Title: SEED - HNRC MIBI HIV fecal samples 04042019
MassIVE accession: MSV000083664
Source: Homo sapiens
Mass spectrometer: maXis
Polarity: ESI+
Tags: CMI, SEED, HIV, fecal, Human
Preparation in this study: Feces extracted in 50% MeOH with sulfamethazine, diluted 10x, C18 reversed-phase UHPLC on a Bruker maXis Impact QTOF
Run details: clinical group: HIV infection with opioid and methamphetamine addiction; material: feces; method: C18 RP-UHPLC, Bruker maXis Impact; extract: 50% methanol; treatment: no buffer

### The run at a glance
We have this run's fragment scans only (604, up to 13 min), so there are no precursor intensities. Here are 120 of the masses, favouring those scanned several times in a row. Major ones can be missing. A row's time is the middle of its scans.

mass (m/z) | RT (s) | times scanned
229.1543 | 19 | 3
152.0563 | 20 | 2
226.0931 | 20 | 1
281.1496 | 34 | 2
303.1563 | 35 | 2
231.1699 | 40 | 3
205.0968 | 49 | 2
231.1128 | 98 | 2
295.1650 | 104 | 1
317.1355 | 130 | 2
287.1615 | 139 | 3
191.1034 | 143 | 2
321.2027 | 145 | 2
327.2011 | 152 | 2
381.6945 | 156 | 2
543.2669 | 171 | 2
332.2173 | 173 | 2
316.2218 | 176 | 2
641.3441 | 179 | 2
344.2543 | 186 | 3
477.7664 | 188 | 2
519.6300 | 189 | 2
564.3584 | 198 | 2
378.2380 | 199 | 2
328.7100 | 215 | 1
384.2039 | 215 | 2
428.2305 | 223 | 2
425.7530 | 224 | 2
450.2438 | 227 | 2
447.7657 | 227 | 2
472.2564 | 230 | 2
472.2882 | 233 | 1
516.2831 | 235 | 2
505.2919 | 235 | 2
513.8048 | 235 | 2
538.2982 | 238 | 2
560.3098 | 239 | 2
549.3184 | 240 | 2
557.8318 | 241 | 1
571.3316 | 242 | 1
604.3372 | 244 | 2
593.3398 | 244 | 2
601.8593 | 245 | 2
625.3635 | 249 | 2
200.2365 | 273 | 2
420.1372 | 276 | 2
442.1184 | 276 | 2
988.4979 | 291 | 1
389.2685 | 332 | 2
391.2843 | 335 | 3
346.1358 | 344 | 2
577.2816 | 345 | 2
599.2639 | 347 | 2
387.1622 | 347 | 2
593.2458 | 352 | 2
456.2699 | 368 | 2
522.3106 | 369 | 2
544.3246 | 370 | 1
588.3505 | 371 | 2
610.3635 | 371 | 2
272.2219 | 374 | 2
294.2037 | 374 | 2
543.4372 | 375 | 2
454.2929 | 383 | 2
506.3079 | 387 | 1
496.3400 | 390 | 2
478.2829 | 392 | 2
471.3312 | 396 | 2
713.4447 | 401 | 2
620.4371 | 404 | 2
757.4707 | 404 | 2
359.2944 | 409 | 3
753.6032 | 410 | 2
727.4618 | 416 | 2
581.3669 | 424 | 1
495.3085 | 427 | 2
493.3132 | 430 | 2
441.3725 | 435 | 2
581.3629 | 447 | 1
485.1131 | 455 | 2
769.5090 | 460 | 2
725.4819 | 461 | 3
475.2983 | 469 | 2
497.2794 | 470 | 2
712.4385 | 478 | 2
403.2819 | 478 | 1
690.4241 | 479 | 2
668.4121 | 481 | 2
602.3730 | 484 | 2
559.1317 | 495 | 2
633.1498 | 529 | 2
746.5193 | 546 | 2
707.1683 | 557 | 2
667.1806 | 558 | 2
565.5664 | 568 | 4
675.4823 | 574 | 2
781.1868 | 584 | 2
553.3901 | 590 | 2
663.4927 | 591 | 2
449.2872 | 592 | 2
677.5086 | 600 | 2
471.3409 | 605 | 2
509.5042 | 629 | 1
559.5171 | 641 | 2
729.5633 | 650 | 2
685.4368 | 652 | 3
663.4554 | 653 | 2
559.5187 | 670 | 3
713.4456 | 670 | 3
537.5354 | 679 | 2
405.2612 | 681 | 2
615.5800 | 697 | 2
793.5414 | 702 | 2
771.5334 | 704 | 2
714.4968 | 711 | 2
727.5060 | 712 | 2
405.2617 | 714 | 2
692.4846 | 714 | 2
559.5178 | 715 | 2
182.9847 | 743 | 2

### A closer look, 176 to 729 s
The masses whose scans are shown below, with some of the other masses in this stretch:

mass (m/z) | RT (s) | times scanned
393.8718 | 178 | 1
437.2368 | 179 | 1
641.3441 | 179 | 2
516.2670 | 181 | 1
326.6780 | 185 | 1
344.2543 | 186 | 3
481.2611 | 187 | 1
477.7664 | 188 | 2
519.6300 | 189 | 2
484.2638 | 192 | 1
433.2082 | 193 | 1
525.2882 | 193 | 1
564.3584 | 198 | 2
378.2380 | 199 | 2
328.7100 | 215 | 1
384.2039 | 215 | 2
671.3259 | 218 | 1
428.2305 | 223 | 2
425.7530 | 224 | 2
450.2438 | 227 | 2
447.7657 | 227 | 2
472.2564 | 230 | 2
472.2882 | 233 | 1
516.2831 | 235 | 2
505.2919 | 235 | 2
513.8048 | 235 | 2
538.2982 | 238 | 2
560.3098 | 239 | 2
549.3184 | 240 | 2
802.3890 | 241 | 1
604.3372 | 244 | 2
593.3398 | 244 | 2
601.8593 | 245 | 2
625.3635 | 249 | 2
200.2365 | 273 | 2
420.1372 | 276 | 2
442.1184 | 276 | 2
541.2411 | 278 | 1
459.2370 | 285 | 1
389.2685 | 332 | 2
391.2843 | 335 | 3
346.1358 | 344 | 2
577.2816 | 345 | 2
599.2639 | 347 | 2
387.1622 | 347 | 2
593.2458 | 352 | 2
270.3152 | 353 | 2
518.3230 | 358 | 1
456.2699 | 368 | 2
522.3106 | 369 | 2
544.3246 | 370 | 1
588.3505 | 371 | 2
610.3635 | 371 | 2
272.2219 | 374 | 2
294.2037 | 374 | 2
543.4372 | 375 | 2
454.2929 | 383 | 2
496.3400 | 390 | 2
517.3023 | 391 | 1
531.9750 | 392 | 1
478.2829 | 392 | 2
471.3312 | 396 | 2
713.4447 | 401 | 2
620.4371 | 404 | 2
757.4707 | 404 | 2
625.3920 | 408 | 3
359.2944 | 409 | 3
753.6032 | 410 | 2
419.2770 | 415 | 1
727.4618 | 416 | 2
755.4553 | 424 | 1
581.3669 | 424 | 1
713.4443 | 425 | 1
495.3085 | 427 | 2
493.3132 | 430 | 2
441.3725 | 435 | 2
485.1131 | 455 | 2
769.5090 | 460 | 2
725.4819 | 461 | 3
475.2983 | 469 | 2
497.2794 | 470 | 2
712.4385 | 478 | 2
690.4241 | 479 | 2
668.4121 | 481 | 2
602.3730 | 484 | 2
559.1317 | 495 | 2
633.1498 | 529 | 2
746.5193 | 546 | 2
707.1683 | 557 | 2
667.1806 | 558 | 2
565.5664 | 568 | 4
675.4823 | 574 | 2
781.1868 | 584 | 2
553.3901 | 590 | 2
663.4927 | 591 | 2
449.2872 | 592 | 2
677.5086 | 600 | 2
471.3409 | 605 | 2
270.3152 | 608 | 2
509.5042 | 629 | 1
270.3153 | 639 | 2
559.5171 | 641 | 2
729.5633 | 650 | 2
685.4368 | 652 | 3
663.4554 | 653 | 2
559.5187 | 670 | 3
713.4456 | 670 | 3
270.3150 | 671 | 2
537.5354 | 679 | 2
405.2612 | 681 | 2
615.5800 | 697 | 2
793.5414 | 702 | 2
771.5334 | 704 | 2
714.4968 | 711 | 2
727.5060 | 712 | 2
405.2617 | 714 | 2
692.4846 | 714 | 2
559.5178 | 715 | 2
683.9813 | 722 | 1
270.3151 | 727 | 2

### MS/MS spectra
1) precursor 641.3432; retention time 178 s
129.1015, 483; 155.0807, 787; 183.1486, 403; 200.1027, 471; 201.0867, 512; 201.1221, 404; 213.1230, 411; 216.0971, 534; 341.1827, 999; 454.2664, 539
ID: Unassigned.

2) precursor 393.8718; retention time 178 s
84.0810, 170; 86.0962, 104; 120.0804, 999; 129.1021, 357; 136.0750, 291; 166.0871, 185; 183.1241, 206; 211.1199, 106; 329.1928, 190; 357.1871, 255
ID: Fragments with one fitting formula: 129.1021 C6H13N2O+, 120.0804 C8H10N+, 86.0962 C5H12N+, 84.0810 C5H10N+.

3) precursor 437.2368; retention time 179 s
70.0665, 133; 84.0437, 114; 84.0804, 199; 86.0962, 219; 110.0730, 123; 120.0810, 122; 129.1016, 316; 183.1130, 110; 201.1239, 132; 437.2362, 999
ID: Fragments with one fitting formula: 129.1016 C6H13N2O+, 120.0810 C8H10N+, 86.0962 C5H12N+, 84.0804 C5H10N+, 84.0437 C4H6NO+.

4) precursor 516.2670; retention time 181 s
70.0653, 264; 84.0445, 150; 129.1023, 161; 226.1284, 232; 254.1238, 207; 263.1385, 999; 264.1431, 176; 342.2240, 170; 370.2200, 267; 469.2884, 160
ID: Fragments with one fitting formula: 129.1023 C6H13N2O+, 84.0445 C4H6NO+, 70.0653 C4H8N+.

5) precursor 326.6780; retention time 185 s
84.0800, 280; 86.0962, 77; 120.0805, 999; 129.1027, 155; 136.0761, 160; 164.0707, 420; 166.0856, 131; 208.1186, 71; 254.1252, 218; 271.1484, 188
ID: Fragments with one fitting formula: 120.0805 C8H10N+, 86.0962 C5H12N+, 84.0800 C5H10N+.

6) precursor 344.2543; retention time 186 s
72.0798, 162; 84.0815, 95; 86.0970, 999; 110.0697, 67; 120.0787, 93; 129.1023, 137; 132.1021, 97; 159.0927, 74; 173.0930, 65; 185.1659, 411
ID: Likely formula C17H33N3O4 ([M+H]+, ion C17H34N3O4+). This scan alone may not settle the call.
Peak assignments: 132.1021 = C6H14NO2+; 129.1023 = C6H13N2O+; 86.0970 = C5H12N+; 84.0815 = C5H10N+; 72.0798 = C4H10N+
Candidates for C17H33N3O4 [M+H]+, with the chance of each: Leu-Val-Ile, CCC(C)C(NC(=O)C(NC(=O)C(N)CC(C)C)C(C)C)C(=O)O 11%; Ile-Val-Leu, CCC(C)C(N)C(=O)NC(C(=O)NC(CC(C)C)C(=O)O)C(C)C 5%; Val-Ile-Leu, CCC(C)C(NC(=O)C(N)C(C)C)C(=O)NC(CC(C)C)C(=O)O 5%; not listed 79%

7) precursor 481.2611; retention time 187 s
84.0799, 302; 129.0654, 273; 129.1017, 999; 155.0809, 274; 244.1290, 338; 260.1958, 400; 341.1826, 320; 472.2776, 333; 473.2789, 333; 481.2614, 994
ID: Fragments with one fitting formula: 155.0809 C7H11N2O2+, 129.1017 C6H13N2O+, 129.0654 C5H9N2O2+, 84.0799 C5H10N+.

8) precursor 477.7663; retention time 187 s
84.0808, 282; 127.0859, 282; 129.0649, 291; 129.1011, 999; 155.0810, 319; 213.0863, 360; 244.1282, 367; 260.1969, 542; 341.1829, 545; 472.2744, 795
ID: Fragments with one fitting formula: 155.0810 C7H11N2O2+, 129.0649 C5H9N2O2+, 84.0808 C5H10N+.

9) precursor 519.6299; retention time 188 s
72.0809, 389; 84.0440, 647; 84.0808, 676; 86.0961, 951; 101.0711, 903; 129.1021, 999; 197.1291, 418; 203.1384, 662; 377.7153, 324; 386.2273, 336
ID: Fragments with one fitting formula: 129.1021 C6H13N2O+, 101.0711 C4H9N2O+, 86.0961 C5H12N+, 84.0808 C5H10N+, 84.0440 C4H6NO+, 72.0809 C4H10N+.

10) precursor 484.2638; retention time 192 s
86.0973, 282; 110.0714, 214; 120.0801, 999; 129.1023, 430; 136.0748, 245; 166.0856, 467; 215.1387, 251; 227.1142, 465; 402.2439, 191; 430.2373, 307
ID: Fragments with one fitting formula: 129.1023 C6H13N2O+, 120.0801 C8H10N+. Formula candidates: C23H38N3O8+, score 0.11.

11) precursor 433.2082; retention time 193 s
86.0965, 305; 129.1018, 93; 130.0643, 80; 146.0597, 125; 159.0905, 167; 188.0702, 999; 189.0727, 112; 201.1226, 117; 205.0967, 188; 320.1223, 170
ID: Tentatively CCC(C)C(N)C(=O)NC(CC(=O)O)C(=O)NC(Cc1c[nH]c2ccccc12)C(=O)O or a related isomer (C21H28N4O6, [M+H]+).
Peak assignments: 320.1223 = C15H18N3O5+; 205.0967 = C11H13N2O2+; 201.1226 = C9H17N2O3+; 188.0702 = C11H10NO2+; 159.0905 = C10H11N2+; 146.0597 = C9H8NO+; 130.0643 = C9H8N+; 129.1018 = C6H13N2O+; 86.0965 = C5H12N+

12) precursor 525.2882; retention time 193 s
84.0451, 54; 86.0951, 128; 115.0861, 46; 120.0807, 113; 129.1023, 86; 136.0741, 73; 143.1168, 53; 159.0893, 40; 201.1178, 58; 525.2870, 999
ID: Fragments with one fitting formula: 129.1023 C6H13N2O+, 120.0807 C8H10N+, 115.0861 C5H11N2O+.

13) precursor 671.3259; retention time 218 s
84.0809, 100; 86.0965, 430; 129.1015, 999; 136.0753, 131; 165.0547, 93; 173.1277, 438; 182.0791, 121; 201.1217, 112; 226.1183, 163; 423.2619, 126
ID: Formula only (level 4): C36H40F2N8O3, [M+H]+.
Peak assignments: 226.1183 = C10H16N3O3+; 173.1277 = C8H17N2O2+; 165.0547 = C9H9O3+; 136.0753 = C8H10NO+; 129.1015 = C6H13N2O+; 86.0965 = C5H12N+; 84.0809 = C5H10N+

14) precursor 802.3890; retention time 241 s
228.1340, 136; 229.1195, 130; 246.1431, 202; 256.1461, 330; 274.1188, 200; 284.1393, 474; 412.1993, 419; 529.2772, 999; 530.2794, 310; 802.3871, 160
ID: Likely formula C40H51N9O9 ([M+H]+, ion C40H52N9O9+). Class: Carboxylic acids and derivatives.
Peak assignments: 802.3871 = C40H52N9O9+ precursor; 284.1393 = C16H18N3O2+; 274.1188 = C14H16N3O3+; 229.1195 = C11H13N6+; 228.1340 = C10H18N3O3+
Candidates for C40H51N9O9 [M+H]+, with the chance of each: CC(C)C(NC(=O)C(CCC(N)=O)NC(=O)C(Cc1c[nH]c2ccccc12)NC(=O)C1CCCN1C(=O)C(Cc1c[nH]c2ccccc12)NC(=O)C(N)CO)C(=O)O (in silico) 18%; not listed 82%

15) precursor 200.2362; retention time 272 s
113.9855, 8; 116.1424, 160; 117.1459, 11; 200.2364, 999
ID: The ion is C13H30N+. Class: Organonitrogen compounds.
Peak assignments: 200.2364 = C13H30N+ precursor; 116.1424 = C7H18N+ loss of C6H12

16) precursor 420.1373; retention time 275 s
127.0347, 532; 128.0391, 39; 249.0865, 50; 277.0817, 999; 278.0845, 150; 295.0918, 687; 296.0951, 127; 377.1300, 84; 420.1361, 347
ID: Formula C20H19F2N3O5, ion [M+H]+. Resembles Dolutegravir (CC1CCOC2Cn3cc(C(=O)NCc4ccc(F)cc4F)c(=O)c(O)c3C(=O)N12) but not peak for peak; possibly an isomer. (Organoheterocyclic compounds > Pyridines and derivatives).
Peak assignments: 420.1361 = C20H20F2N3O5+ precursor; 377.1300 = C19H19F2N2O4+ loss of HNCO; 295.0918 = C19H13F2O+

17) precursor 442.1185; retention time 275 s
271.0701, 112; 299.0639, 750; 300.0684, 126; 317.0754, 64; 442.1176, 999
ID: Comes out with scan 16, and together they fit one molecule, C20H19F2N3O5, as [M+H]+ there and [M+Na]+ here. Likely Dolutegravir, CC1CCOC2Cn3cc(C(=O)NCc4ccc(F)cc4F)c(=O)c(O)c3C(=O)N12 (C20H19F2N3O5, [M+Na]+). Class: Pyridines and derivatives.
Candidates for C20H19F2N3O5 [M+Na]+, with the chance of each: Dolutegravir, CC1CCOC2Cn3cc(C(=O)NCc4ccc(F)cc4F)c(=O)c(O)c3C(=O)N12 87%; not listed 13%

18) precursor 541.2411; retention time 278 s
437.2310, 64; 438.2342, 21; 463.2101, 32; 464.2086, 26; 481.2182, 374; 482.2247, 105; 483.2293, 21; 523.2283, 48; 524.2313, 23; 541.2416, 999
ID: Likely formula C28H38O9 ([M+Na]+, ion C28H38NaO9+).
Peak assignments: 541.2416 = C28H38NaO9+ precursor; 523.2283 = C28H36NaO8+ loss of H2O; 482.2247 = C26H35NaO7+•; 481.2182 = C26H34NaO7+ loss of C2H4O2; 463.2101 = C28H31O6+; 437.2310 = C27H33O5+

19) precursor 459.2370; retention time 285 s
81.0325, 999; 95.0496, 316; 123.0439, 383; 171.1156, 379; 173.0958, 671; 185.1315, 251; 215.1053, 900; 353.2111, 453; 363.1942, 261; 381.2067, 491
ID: Likely formula C26H34O7 ([M+H]+, ion C26H35O7+).
Peak assignments: 363.1942 = C24H27O3+; 353.2111 = C23H29O3+; 215.1053 = C14H15O2+; 185.1315 = C14H17+; 173.0958 = C12H13O+; 171.1156 = C13H15+; 123.0439 = C7H7O2+; 95.0496 = C6H7O+; 81.0325 = C5H5O+

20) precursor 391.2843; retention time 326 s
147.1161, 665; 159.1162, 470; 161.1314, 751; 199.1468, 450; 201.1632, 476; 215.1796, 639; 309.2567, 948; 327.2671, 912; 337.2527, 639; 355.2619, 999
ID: [M+H]+ of 12-Ketolithocholic acid (C24H38O4); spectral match. CC(CCC(=O)O)C1CCC2C3CCC4CC(O)CCC4(C)C3CC(=O)C12C. (Lipids and lipid-like molecules / Steroids and steroid derivatives).
Peak assignments: 355.2619 = C24H35O2+ loss of 2 H2O; 337.2527 = C24H33O+ loss of 3 H2O; 327.2671 = C23H35O+ loss of CH2O2 + H2O; 309.2567 = C23H33+; 215.1796 = C16H23+; 201.1632 = C15H21+; 199.1468 = C15H19+; 161.1314 = C12H17+; 159.1162 = C12H15+; 147.1161 = C11H15+

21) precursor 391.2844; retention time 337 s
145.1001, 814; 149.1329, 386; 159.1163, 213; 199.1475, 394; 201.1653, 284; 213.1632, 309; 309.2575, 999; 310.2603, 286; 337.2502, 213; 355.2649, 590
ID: [M+H]+ of 12-Ketolithocholic acid (C24H38O4); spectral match. CC(CCC(=O)O)C1CCC2C3CCC4CC(O)CCC4(C)C3CC(=O)C12C. Belongs to Steroids and steroid derivatives.
Peak assignments: 309.2575 = C23H33+; 213.1632 = C16H21+; 199.1475 = C15H19+; 159.1163 = C12H15+; 149.1329 = C11H17+; 145.1001 = C11H13+

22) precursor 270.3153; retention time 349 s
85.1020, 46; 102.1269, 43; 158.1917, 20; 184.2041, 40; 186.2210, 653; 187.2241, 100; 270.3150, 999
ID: The ion is C18H40N+. Class: Organonitrogen compounds.
Peak assignments: 270.3150 = C18H40N+ precursor; 186.2210 = C12H28N+ loss of C6H12; 102.1269 = C6H16N+

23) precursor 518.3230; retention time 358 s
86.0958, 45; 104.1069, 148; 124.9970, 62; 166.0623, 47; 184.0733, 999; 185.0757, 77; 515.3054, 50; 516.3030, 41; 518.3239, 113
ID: Level 3: LPC 18:3 | C26H48NO7P | [M+H]+.
Peak assignments: 518.3239 = C26H49NO7P+ precursor; 184.0733 = C5H15NO4P+; 166.0623 = C5H13NO3P+; 104.1069 = C5H14NO+; 86.0958 = C5H12N+

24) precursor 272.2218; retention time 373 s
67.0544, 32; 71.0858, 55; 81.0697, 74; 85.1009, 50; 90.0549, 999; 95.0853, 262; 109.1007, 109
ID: C15H29NO3, [M+H]+, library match (level 2). SMILES CCCCCCCCCCCC(=O)NC(C)C(=O)O Ambiguous: N-Dodecanoyl-N-methylglycine fits too.
Peak assignments: 109.1007 = C8H13+; 95.0853 = C7H11+; 90.0549 = C3H8NO2+; 85.1009 = C6H13+; 81.0697 = C6H9+

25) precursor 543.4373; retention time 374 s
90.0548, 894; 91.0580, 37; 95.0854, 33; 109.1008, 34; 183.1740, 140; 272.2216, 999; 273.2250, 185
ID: Elutes with scan 24, and the two masses fit one molecule, C15H29NO3, as [M+H]+ there and [2M+H]+ here. That would make the ion C30H59N2O6+.
Peak assignments: 272.2216 = C15H30NO3+; 183.1740 = C12H23O+; 90.0548 = C3H8NO2+

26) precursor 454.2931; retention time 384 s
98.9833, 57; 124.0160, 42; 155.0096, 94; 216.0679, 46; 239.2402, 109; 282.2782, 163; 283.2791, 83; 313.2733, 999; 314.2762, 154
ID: LPE 16:0, C21H44NO7P, [M+H]+; lysophosphatidylethanolamine by its class-specific fragments.
Peak assignments: 313.2733 = C19H37O3+; 282.2782 = C18H36NO+; 155.0096 = C3H8O5P+; 124.0160 = C2H7NO3P+; 98.9833 = H4O4P+

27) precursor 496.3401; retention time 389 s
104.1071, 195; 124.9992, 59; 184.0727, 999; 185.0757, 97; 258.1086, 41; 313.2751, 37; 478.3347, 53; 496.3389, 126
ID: Lipid: LPC 16:0 (C24H50NO7P, [M+H]+).
Peak assignments: 496.3389 = C24H51NO7P+ precursor; 258.1086 = C8H21NO6P+; 184.0727 = C5H15NO4P+; 124.9992 = C2H6O4P+; 104.1071 = C5H14NO+

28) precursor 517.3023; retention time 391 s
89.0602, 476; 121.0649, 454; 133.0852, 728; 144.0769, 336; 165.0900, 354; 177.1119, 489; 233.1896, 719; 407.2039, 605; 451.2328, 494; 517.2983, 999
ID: Fragments with one fitting formula: 121.0649 C8H9O+.

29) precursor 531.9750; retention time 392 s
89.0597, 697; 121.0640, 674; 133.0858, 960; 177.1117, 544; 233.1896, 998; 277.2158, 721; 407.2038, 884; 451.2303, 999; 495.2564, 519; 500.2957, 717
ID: Fragments with one fitting formula: 133.0858 C6H13O3+, 89.0597 C4H9O2+.

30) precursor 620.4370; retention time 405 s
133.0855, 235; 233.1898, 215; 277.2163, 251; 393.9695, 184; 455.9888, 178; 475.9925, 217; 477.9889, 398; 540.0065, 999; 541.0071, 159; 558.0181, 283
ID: The ion is C32H62NO10+. This scan alone may not settle the call. Much of the strong signal is not assigned to this ion.

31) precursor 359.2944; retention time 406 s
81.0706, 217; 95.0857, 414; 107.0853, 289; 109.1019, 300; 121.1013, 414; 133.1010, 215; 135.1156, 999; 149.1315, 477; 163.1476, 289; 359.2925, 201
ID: [M+H-H2O]+ of C24H40O3; best candidate, uncertain: Lithocholic acid, CC(CCC(=O)O)C1CCC2C3CCC4CC(O)CCC4(C)C3CCC12C. Class: Steroids and steroid derivatives.
Peak assignments: 359.2925 = C24H39O2+ precursor; 163.1476 = C12H19+; 149.1315 = C11H17+; 135.1156 = C10H15+; 133.1010 = C10H13+; 121.1013 = C9H13+; 109.1019 = C8H13+; 107.0853 = C8H11+; 95.0857 = C7H11+; 81.0706 = C6H9+
Candidates for C24H40O3 [M+H-H2O]+, with the chance of each: Lithocholic acid, CC(CCC(=O)O)C1CCC2C3CCC4CC(O)CCC4(C)C3CCC12C 59%; CC(CCC(=O)O)C1CCC2C3CCC4CCCC(O)C4(C)C3CCC12C 4%; 7alpha-Hydroxy-5beta-cholan-24-oic Acid, CC(CCC(=O)O)C1CCC2C3C(O)CC4CCCCC4(C)C3CCC12C 3%; not listed 34%

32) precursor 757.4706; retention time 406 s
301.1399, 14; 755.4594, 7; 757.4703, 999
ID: Best ion formula, uncertain: C38H70NaO13+. Another ion of the same compound would help confirm this.

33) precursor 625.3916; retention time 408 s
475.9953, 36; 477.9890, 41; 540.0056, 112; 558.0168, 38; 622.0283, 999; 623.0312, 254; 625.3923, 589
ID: The ion is C32H58NaO10+. Another ion of the same compound would help confirm this. Much of the strong signal is not assigned to this ion.

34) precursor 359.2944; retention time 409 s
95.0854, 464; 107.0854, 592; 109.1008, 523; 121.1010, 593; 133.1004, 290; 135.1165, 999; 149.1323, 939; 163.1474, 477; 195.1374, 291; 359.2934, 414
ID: The ion is C24H39O2+. Class: Steroids and steroid derivatives.
Peak assignments: 359.2934 = C24H39O2+ precursor; 195.1374 = C12H19O2+; 163.1474 = C12H19+; 149.1323 = C11H17+; 135.1165 = C10H15+; 133.1004 = C10H13+; 121.1010 = C9H13+; 109.1008 = C8H13+; 107.0854 = C8H11+; 95.0854 = C7H11+

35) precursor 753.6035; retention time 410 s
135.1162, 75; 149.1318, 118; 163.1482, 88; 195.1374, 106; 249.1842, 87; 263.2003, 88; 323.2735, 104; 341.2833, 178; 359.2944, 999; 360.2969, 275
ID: Comes out with scan 31, and together they fit one molecule, C24H40O3, as [M+H-H2O]+ there and [2M+H]+ here. That would make the ion C48H81O6+.
Peak assignments: 359.2944 = C24H39O2+; 341.2833 = C24H37O+; 323.2735 = C24H35+; 263.2003 = C17H27O2+; 249.1842 = C16H25O2+; 195.1374 = C12H19O2+; 163.1482 = C12H19+; 149.1318 = C11H17+; 135.1162 = C10H15+

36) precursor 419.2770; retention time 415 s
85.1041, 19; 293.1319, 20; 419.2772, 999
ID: Best ion formula, uncertain: C23H40NaO5+. This scan alone may not settle the call.

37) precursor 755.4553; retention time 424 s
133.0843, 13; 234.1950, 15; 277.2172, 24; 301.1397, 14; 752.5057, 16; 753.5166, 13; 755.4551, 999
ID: Best ion formula, uncertain: C38H68NaO13+. Another ion of the same compound would help confirm this.

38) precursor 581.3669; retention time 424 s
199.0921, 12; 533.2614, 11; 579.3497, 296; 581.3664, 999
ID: Best ion formula, uncertain: C30H54NaO9+. Another ion of the same compound would help confirm this.

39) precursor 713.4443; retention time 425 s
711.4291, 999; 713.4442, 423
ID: Best ion formula, uncertain: C36H66NaO12+. Another ion of the same compound would help confirm this.

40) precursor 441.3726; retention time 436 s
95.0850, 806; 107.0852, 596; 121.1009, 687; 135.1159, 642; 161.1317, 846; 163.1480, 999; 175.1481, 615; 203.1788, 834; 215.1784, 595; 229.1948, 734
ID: Putatively Soyaspongenol C (C30H48O2, [M+H]+): CC1(C)C=CC2(C)CCC3(C)C(=CCC4C5(C)CCC(O)C(C)(CO)C5CCC43C)C2C1. Compound class: Lipids and lipid-like molecules / Prenol lipids.
Peak assignments: 229.1948 = C17H25+; 215.1784 = C16H23+; 203.1788 = C15H23+; 175.1481 = C13H19+; 163.1480 = C12H19+; 161.1317 = C12H17+; 135.1159 = C10H15+; 121.1009 = C9H13+; 107.0852 = C8H11+; 95.0850 = C7H11+

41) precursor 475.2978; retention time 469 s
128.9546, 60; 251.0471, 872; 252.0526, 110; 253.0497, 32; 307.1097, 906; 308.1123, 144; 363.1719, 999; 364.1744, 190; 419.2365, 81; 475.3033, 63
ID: Likely formula C28H43O4P ([M+H]+, ion C28H44O4P+).
Peak assignments: 363.1719 = C20H28O4P+; 307.1097 = C16H20O4P+; 251.0471 = C12H12O4P+

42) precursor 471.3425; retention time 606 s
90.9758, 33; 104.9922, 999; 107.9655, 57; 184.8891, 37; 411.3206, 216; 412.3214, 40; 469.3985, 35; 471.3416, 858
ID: Precursor loses C2H4O2 to 411.3206. Formula candidates: C25H47N2O6+, score 0.27.

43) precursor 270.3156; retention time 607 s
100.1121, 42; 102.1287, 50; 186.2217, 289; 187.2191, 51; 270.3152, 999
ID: The ion is C18H40N+. Class: Organonitrogen compounds.
Peak assignments: 270.3152 = C18H40N+ precursor; 186.2217 = C12H28N+ loss of C6H12; 100.1121 = C6H14N+

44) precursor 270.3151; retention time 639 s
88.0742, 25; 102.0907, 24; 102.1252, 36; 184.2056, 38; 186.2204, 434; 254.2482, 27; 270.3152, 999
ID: The ion is C18H40N+. Class: Organonitrogen compounds.
Peak assignments: 270.3152 = C18H40N+ precursor; 186.2204 = C12H28N+ loss of C6H12; 184.2056 = C12H26N+ loss of C6H14

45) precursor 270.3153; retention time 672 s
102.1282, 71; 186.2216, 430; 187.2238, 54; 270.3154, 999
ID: The ion is C18H40N+. Class: Organonitrogen compounds.
Peak assignments: 270.3154 = C18H40N+ precursor; 186.2216 = C12H28N+ loss of C6H12; 102.1282 = C6H16N+

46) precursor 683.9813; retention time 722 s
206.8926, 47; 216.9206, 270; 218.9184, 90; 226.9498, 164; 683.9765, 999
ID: Likely inorganic or metal-containing ion.

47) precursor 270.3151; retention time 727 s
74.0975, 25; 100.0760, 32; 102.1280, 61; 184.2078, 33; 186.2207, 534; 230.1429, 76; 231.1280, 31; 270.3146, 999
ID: The ion is C18H40N+. Class: Organonitrogen compounds.
Peak assignments: 270.3146 = C18H40N+ precursor; 186.2207 = C12H28N+ loss of C6H12; 102.1280 = C6H16N+

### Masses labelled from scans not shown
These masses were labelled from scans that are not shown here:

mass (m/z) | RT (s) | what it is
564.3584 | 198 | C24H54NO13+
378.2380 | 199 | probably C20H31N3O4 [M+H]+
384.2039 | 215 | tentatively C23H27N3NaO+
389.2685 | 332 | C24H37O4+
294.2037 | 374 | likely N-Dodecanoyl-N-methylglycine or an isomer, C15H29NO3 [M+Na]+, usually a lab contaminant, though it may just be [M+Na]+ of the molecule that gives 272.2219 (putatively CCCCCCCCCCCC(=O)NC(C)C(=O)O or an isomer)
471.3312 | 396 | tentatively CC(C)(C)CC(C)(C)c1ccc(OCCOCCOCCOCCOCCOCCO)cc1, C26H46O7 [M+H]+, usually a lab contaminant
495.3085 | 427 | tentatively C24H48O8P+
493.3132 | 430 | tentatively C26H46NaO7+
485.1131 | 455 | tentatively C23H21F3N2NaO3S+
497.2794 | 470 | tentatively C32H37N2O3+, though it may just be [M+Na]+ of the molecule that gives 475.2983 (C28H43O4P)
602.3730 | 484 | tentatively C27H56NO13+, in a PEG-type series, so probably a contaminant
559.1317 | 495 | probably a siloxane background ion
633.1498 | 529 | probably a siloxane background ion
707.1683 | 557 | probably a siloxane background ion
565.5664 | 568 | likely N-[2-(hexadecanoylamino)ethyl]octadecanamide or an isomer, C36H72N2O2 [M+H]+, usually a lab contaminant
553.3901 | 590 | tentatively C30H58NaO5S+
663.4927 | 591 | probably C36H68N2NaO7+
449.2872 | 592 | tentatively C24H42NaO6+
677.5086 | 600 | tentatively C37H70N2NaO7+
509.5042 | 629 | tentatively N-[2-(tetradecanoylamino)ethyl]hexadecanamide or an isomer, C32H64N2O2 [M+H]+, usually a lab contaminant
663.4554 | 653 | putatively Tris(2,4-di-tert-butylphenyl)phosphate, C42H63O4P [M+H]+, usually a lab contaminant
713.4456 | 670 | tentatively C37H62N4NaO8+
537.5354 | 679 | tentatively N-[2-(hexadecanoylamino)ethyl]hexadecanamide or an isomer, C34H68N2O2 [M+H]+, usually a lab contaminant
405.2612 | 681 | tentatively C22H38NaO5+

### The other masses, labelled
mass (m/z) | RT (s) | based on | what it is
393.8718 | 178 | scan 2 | unknown
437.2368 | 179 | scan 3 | unknown
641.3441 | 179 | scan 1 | unknown
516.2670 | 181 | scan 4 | unknown
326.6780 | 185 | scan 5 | unknown
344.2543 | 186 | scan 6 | probably C17H33N3O4 [M+H]+
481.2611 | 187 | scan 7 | unknown
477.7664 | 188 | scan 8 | unknown
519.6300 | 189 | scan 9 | unknown
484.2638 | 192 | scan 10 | unknown
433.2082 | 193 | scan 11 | tentatively CCC(C)C(N)C(=O)NC(CC(=O)O)C(=O)NC(Cc1c[nH]c2ccccc12)C(=O)O or an isomer, C21H28N4O6 [M+H]+
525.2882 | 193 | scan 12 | unknown
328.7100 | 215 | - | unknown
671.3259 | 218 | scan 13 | probably C36H40F2N8O3 [M+H]+
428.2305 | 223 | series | likely an ethoxylated polymer, in a series with steps of C2H4O
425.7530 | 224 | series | likely an ethoxylated polymer, in a series with steps of C2H4O
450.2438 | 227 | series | likely an ethoxylated polymer, in a series with steps of C2H4O
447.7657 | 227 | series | likely an ethoxylated polymer, in a series with steps of C2H4O
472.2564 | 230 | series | likely an ethoxylated polymer, in a series with steps of C2H4O
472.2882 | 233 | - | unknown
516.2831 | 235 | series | likely an ethoxylated polymer, in a series with steps of C2H4O
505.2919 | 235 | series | likely an ethoxylated polymer, in a series with steps of C2H4O
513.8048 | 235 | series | likely an ethoxylated polymer, in a series with steps of C2H4O
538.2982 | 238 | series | likely an ethoxylated polymer, in a series with steps of C2H4O
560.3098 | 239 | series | likely an ethoxylated polymer, in a series with steps of C2H4O
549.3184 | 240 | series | likely an ethoxylated polymer, in a series with steps of C2H4O
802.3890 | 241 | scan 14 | probably C40H51N9O9 [M+H]+
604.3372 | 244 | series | likely an ethoxylated polymer, in a series with steps of C2H4O
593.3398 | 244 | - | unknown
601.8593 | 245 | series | likely an ethoxylated polymer, in a series with steps of C2H4O
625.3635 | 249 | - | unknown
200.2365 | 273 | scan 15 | C13H30N+
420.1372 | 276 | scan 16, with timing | probably [M+H]+ of the molecule that gives 442.1184 (likely Dolutegravir)
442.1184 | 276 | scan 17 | likely Dolutegravir, C20H19F2N3O5 [M+Na]+
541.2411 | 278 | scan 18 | probably C28H38O9 [M+Na]+
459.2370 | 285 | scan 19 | probably C26H34O7 [M+H]+
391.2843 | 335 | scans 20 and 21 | putatively 12-Ketolithocholic acid, C24H38O4 [M+H]+
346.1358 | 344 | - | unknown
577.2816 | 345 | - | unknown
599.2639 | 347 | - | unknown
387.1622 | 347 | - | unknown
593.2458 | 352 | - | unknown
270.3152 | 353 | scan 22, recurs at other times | C18H40N+ (perhaps background, or a peak's tail)
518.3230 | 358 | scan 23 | LPC 18:3, C26H48NO7P [M+H]+
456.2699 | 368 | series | likely an ethoxylated polymer, in a series with steps of C2H4O
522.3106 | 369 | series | likely an ethoxylated polymer, in a series with steps of C2H4O
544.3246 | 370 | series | likely an ethoxylated polymer, in a series with steps of C2H4O
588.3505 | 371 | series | likely an ethoxylated polymer, in a series with steps of C2H4O
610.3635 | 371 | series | likely an ethoxylated polymer, in a series with steps of C2H4O
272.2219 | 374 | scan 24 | putatively CCCCCCCCCCCC(=O)NC(C)C(=O)O or an isomer, C15H29NO3 [M+H]+
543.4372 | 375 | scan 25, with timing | probably [2M+H]+ of the molecule that gives 272.2219 (putatively CCCCCCCCCCCC(=O)NC(C)C(=O)O or an isomer)
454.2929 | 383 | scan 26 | LPE 16:0, C21H44NO7P [M+H]+
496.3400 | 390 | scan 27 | LPC 16:0, C24H50NO7P [M+H]+
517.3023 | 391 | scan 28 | unknown
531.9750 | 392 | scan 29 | unknown
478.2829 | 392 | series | likely an ethoxylated polymer, in a series with steps of C2H4O
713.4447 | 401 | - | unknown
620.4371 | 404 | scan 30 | probably C32H62NO10+ (the spectrum may be mixed)
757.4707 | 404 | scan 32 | tentatively C38H70NaO13+
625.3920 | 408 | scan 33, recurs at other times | probably C32H58NaO10+ (the spectrum may be mixed) (perhaps background, or a peak's tail)
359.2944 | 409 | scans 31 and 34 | tentatively Lithocholic acid, C24H40O3 [M+H-H2O]+
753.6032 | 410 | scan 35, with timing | probably [2M+H]+ of the molecule that gives 359.2944 (tentatively Lithocholic acid)
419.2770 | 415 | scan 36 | tentatively C23H40NaO5+
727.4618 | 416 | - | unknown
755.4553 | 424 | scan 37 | tentatively C38H68NaO13+
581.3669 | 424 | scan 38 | tentatively C30H54NaO9+
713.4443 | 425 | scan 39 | tentatively C36H66NaO12+
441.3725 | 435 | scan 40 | putatively Soyaspongenol C, C30H48O2 [M+H]+
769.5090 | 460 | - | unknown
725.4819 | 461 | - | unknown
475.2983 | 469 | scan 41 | probably C28H43O4P [M+H]+
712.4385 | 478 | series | likely an ethoxylated polymer, in a series with steps of C2H4O
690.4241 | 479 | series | likely an ethoxylated polymer, in a series with steps of C2H4O
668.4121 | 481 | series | likely an ethoxylated polymer, in a series with steps of C2H4O
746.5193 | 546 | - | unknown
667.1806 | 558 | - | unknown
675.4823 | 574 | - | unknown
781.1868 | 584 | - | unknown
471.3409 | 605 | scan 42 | unknown
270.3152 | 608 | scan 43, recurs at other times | C18H40N+ (perhaps background, or a peak's tail)
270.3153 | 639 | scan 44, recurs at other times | C18H40N+ (perhaps background, or a peak's tail)
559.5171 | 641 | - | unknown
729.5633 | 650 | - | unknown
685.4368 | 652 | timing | probably [M+Na]+ of the molecule that gives 663.4554 (putatively Tris(2,4-di-tert-butylphenyl)phosphate), usually a lab contaminant
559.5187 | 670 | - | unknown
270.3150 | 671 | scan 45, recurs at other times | C18H40N+ (perhaps background, or a peak's tail)
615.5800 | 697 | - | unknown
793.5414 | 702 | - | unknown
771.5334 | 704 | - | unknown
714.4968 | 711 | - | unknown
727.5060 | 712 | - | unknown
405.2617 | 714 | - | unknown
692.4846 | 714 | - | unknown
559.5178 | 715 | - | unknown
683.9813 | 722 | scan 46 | probably an inorganic or metal-containing ion
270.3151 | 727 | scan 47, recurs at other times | C18H40N+ (perhaps background, or a peak's tail)

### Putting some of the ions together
- At 276 s, 2 masses probably come from one molecule, likely Dolutegravir (C20H19F2N3O5): 442.1184 [M+Na]+ and 420.1372 [M+H]+.
- At 374 s, 2 masses probably come from one molecule, putatively CCCCCCCCCCCC(=O)NC(C)C(=O)O or an isomer (C15H29NO3): 272.2219 [M+H]+ and 543.4372 [2M+H]+.
- At 409 s, 2 masses probably come from one molecule, tentatively Lithocholic acid (C24H40O3): 359.2944 [M+H-H2O]+ and 753.6032 [2M+H]+.
- At 653 s, 2 masses probably come from one molecule, putatively Tris(2,4-di-tert-butylphenyl)phosphate (C42H63O4P), usually a lab contaminant: 663.4554 [M+H]+ and 685.4368 [M+Na]+.